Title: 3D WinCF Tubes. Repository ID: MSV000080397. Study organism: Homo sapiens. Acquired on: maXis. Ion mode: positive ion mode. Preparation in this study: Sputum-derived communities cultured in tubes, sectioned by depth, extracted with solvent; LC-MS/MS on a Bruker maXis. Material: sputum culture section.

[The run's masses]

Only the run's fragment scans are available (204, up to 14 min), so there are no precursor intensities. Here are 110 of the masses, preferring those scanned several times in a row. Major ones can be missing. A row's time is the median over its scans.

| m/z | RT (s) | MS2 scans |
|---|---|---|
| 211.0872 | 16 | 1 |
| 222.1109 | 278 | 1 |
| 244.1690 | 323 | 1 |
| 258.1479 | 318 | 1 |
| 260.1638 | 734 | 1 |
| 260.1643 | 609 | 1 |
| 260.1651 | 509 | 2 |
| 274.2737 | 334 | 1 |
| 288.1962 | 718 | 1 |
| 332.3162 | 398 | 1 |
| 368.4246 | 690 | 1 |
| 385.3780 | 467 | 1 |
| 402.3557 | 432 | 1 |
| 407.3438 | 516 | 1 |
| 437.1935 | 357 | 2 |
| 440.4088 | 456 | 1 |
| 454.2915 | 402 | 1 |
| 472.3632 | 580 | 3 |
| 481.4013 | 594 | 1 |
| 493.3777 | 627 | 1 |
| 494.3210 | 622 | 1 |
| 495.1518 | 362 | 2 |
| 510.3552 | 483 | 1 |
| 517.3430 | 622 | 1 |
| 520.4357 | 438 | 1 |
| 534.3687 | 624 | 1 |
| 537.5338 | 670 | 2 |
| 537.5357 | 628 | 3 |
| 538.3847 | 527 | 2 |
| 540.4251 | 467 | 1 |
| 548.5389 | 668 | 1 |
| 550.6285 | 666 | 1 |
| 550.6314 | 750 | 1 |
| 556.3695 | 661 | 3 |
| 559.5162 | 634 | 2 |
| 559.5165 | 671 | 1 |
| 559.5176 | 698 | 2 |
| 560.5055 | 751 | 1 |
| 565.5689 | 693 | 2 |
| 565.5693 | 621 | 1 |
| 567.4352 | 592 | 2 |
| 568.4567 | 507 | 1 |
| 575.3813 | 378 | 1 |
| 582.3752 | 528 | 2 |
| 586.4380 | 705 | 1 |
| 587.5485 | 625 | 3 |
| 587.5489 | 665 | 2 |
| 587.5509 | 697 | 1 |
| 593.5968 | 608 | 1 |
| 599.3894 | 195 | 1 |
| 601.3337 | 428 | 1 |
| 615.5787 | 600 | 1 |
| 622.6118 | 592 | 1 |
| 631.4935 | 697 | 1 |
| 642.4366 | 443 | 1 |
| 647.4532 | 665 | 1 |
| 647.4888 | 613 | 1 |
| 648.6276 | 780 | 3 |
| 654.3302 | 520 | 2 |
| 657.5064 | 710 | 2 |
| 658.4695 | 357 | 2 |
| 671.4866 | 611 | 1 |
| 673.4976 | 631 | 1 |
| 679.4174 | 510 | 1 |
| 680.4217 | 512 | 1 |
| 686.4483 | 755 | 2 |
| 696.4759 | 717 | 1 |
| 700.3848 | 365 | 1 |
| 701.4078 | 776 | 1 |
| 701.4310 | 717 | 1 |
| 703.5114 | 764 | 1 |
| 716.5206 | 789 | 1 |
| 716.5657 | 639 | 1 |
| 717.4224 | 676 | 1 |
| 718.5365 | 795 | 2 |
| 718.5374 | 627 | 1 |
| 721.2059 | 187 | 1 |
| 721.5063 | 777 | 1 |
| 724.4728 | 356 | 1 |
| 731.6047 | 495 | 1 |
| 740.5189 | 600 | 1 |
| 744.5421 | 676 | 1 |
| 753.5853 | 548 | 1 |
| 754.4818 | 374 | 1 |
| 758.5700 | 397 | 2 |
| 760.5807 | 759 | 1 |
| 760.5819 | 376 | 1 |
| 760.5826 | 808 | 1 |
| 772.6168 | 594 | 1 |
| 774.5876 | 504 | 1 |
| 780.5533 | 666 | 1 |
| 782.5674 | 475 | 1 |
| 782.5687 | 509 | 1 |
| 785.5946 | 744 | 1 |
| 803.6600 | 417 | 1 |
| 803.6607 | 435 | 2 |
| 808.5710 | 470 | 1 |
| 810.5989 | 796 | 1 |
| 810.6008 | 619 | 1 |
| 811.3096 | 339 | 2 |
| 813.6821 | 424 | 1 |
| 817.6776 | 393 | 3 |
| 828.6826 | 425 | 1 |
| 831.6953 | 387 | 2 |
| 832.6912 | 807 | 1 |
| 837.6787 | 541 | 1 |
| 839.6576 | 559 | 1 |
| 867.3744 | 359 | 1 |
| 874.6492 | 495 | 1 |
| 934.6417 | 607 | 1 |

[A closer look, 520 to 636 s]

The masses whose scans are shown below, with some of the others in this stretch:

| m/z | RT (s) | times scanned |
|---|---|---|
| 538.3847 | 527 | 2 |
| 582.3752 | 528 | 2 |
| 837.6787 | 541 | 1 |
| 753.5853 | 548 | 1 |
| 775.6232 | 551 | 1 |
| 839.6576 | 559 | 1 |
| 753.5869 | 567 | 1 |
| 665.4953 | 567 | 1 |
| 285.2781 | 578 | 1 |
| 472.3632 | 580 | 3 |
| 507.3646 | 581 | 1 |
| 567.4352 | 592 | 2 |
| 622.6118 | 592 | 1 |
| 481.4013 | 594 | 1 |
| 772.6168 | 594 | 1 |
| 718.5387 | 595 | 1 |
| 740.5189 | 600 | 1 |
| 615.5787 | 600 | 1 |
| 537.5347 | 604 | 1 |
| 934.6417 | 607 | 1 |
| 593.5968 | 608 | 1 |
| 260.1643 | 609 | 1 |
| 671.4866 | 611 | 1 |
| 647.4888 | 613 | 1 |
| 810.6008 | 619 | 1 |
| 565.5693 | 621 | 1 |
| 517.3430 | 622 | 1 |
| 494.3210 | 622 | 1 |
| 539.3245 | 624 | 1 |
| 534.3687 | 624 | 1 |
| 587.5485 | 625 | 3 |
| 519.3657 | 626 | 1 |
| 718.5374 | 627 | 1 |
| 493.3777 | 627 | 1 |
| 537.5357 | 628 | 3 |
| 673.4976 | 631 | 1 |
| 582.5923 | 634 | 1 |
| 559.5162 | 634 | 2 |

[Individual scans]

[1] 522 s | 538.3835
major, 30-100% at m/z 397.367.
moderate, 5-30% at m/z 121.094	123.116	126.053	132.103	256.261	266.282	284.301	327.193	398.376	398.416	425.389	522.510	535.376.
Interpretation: Tentative composition C27H57NO7P+. This scan alone may not settle the call.

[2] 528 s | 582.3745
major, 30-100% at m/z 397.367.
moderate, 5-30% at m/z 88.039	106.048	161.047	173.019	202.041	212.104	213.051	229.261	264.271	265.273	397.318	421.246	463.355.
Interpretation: Tentative composition C28H57NO9P+. Confidence 0.58.
Annotated peaks:
88.039 C3H6NO2+
173.019 C3H10O6P+
212.104 C7H19NO4P+
213.051 C6H14O6P+
397.367 C25H49O3+
463.355 C25H52O5P+

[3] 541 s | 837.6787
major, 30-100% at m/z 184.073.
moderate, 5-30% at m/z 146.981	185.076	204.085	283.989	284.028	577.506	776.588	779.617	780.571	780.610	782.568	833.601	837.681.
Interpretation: Tentative composition C49H94N2O6P+. This scan alone may not settle the call.

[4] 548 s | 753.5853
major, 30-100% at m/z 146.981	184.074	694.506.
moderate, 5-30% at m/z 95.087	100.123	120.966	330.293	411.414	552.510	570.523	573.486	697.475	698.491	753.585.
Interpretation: Tentative composition C43H82N2O6P+. This scan alone may not settle the call.

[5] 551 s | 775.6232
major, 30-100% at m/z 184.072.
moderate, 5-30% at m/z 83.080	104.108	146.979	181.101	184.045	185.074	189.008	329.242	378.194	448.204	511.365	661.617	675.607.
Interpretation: Small ions: 104.108 C5H14NO+.

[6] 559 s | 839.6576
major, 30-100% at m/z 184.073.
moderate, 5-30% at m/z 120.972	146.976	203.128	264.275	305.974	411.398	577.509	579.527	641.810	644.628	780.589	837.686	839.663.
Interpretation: Tentative composition C48H92N2O7P+. This scan alone may not settle the call. Confidence 0.83.
Annotated peaks:
411.398 C30H51+
780.589 C45H83NO7P+ (loss of C3H9N)
839.663 precursor

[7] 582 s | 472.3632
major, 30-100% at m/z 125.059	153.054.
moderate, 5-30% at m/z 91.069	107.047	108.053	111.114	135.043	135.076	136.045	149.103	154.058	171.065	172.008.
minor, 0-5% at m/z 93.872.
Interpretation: Tentative composition C26H50NO6+. Confidence 0.60.
Annotated peaks:
125.059 C7H9O2+
135.043 C8H7O2+
153.054 C8H9O3+
171.065 C8H11O4+

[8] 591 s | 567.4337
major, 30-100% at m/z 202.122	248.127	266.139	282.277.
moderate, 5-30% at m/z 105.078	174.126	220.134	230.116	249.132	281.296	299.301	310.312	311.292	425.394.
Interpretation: Candidate ion formulas, none certain: C32H59N2O6+ 0.08.

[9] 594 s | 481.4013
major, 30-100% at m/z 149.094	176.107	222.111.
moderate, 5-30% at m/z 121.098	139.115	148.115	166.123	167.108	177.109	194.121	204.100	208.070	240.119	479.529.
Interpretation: Small ions: 167.108 C10H15O2+.

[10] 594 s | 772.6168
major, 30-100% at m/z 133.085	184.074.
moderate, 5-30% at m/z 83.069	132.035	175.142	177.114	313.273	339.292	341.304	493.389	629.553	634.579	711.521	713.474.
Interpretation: Tentatively the lipid PC O-36:2 (C44H86NO7P, [M+H]+). This scan alone may not settle the call. Confidence 0.68.
Annotated peaks:
313.273 C19H37O3+
341.304 C21H41O3+
629.553 C41H73O4+

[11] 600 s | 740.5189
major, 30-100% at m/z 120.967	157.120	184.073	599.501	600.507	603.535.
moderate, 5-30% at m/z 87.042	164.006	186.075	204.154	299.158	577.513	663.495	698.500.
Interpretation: Tentative composition C39H76NNaO8P+. This ion alone may not settle the call. Confidence 0.81.
Annotated peaks:
120.967 C2H2O4P+
164.006 C2H8NNaO4P+
599.501 C37H68NaO4+

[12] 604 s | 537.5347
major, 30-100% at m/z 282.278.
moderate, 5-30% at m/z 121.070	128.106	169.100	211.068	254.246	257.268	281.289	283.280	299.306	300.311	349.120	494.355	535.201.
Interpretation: Tentative composition C34H69N2O2+. This scan alone may not settle the call.

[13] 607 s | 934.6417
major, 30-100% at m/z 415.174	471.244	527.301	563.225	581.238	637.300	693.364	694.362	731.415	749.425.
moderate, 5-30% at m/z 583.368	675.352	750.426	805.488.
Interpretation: Tentative composition C56H88NO10+. This ion alone may not settle the call. Confidence 0.61.
Annotated peaks:
415.174 C23H27O7+
581.238 C32H37O10+
637.300 C36H45O10+
693.364 C40H53O10+
694.362 C39H52NO10+
749.425 C44H61O10+
805.488 C48H69O10+

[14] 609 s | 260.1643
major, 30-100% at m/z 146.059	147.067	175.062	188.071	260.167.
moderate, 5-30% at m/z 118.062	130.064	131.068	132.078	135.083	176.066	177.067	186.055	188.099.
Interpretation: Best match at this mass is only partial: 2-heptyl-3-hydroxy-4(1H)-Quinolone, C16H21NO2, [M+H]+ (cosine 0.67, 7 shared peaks). Candidate ion formulas, none certain: C16H22NO2+ 0.72. If right, neutral C16H21NO2, [M+H]+. Assuming C16H22NO2+: fragments: 188.071 C11H10NO2+, 146.059 C9H8NO+, 130.064 C9H8N+.

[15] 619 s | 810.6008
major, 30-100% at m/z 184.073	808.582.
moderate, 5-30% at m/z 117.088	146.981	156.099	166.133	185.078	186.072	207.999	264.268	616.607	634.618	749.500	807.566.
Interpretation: Likely the lipid PC 38:4 (C46H84NO8P, [M+H]+).

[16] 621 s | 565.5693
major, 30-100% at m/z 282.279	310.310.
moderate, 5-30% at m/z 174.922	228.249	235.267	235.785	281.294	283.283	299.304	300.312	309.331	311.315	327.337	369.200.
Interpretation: Tentatively N-[2-(hexadecanoylamino)ethyl]octadecanamide, CCCCCCCCCCCCCCCCCC(=O)NCCNC(=O)CCCCCCCCCCCCCCC or a related isomer (C36H72N2O2, [M+H]+). This scan alone may not settle the call. Confidence 0.69.
Annotated peaks:
281.294 C18H37N2+
282.279 C18H36NO+
299.304 C18H39N2O+
310.310 C20H40NO+
327.337 C20H43N2O+

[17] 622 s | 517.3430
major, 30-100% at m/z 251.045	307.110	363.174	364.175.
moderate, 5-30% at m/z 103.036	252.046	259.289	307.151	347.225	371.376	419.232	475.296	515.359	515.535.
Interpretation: Composition C31H50O4P+; not identified further. This scan alone may not settle the call.

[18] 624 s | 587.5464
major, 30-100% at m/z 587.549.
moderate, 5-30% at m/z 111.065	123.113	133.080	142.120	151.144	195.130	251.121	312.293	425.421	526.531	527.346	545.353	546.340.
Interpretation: Comes out with scan 16, and together they fit one molecule, C36H72N2O2, as [M+H]+ there and [M+Na]+ here. That would make the ion C36H72N2NaO2+.

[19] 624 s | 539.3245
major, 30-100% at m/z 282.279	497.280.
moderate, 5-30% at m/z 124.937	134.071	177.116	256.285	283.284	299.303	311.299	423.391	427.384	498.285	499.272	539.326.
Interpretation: Tentative composition C31H49NaO4P+. This ion alone may not settle the call. Some main peaks are unassigned, so the spectrum may be mixed.

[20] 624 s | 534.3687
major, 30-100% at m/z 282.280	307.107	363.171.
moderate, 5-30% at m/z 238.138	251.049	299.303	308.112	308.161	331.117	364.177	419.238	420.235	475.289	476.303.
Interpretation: Tentative composition C31H53NO4P+. This scan alone may not settle the call. Confidence 0.74.
Annotated peaks:
282.280 C18H36NO+
307.107 C16H20O4P+
363.171 C20H28O4P+

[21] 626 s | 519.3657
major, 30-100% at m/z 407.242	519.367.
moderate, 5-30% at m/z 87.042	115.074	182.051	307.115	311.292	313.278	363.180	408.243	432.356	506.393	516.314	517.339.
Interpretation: Tentative composition C29H52NaO6+. This scan alone may not settle the call.

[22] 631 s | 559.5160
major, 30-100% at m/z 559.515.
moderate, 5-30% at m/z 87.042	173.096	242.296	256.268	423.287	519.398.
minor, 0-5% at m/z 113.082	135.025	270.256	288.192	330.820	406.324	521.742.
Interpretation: Tentative composition C34H68N2NaO2+. This ion alone may not settle the call.

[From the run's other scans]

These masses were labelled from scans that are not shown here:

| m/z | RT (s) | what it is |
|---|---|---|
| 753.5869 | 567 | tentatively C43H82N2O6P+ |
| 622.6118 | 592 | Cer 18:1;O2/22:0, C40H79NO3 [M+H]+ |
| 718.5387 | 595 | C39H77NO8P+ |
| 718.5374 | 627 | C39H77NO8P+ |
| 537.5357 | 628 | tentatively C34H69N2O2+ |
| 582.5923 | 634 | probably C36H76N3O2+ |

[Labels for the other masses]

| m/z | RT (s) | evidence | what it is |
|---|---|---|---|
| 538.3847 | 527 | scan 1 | tentatively C27H57NO7P+ |
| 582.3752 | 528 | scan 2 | tentatively C28H57NO9P+ |
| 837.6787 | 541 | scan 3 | tentatively C49H94N2O6P+ |
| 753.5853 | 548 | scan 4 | tentatively C43H82N2O6P+ |
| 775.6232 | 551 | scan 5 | unknown |
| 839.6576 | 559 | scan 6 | tentatively C48H92N2O7P+ |
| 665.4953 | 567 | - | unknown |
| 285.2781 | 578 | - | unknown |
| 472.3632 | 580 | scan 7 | tentatively C26H50NO6+ |
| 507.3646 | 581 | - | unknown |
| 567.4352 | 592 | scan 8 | unknown |
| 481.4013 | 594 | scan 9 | unknown |
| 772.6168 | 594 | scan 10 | tentatively PC O-36:2, C44H86NO7P [M+H]+ |
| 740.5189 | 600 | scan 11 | tentatively C39H76NNaO8P+ |
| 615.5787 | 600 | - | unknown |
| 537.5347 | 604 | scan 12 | tentatively C34H69N2O2+ |
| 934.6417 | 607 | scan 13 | tentatively C56H88NO10+ |
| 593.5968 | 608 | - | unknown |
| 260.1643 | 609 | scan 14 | unknown |
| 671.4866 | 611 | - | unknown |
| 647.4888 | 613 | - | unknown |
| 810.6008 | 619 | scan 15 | likely PC 38:4, C46H84NO8P [M+H]+ |
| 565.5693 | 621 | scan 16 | tentatively N-[2-(hexadecanoylamino)ethyl]octadecanamide or an isomer, C36H72N2O2 [M+H]+, usually a lab contaminant |
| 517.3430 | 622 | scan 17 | probably C31H50O4P+ |
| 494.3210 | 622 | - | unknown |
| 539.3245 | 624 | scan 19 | tentatively C31H49NaO4P+ (the spectrum may be mixed) |
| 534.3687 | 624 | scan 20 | tentatively C31H53NO4P+ |
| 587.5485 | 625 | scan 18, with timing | probably [M+Na]+ of the molecule that gives 565.5693 (tentatively N-[2-(hexadecanoylamino)ethyl]octadecanamide or an isomer), usually a lab contaminant |
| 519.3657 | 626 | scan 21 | tentatively C29H52NaO6+ |
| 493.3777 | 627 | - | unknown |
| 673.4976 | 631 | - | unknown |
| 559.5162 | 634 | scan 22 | tentatively C34H68N2NaO2+ |

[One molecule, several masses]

- At 621 s, 2 masses probably come from one molecule, tentatively N-[2-(hexadecanoylamino)ethyl]octadecanamide or an isomer (C36H72N2O2), usually a lab contaminant: 565.5693 [M+H]+ and 587.5485 [M+Na]+.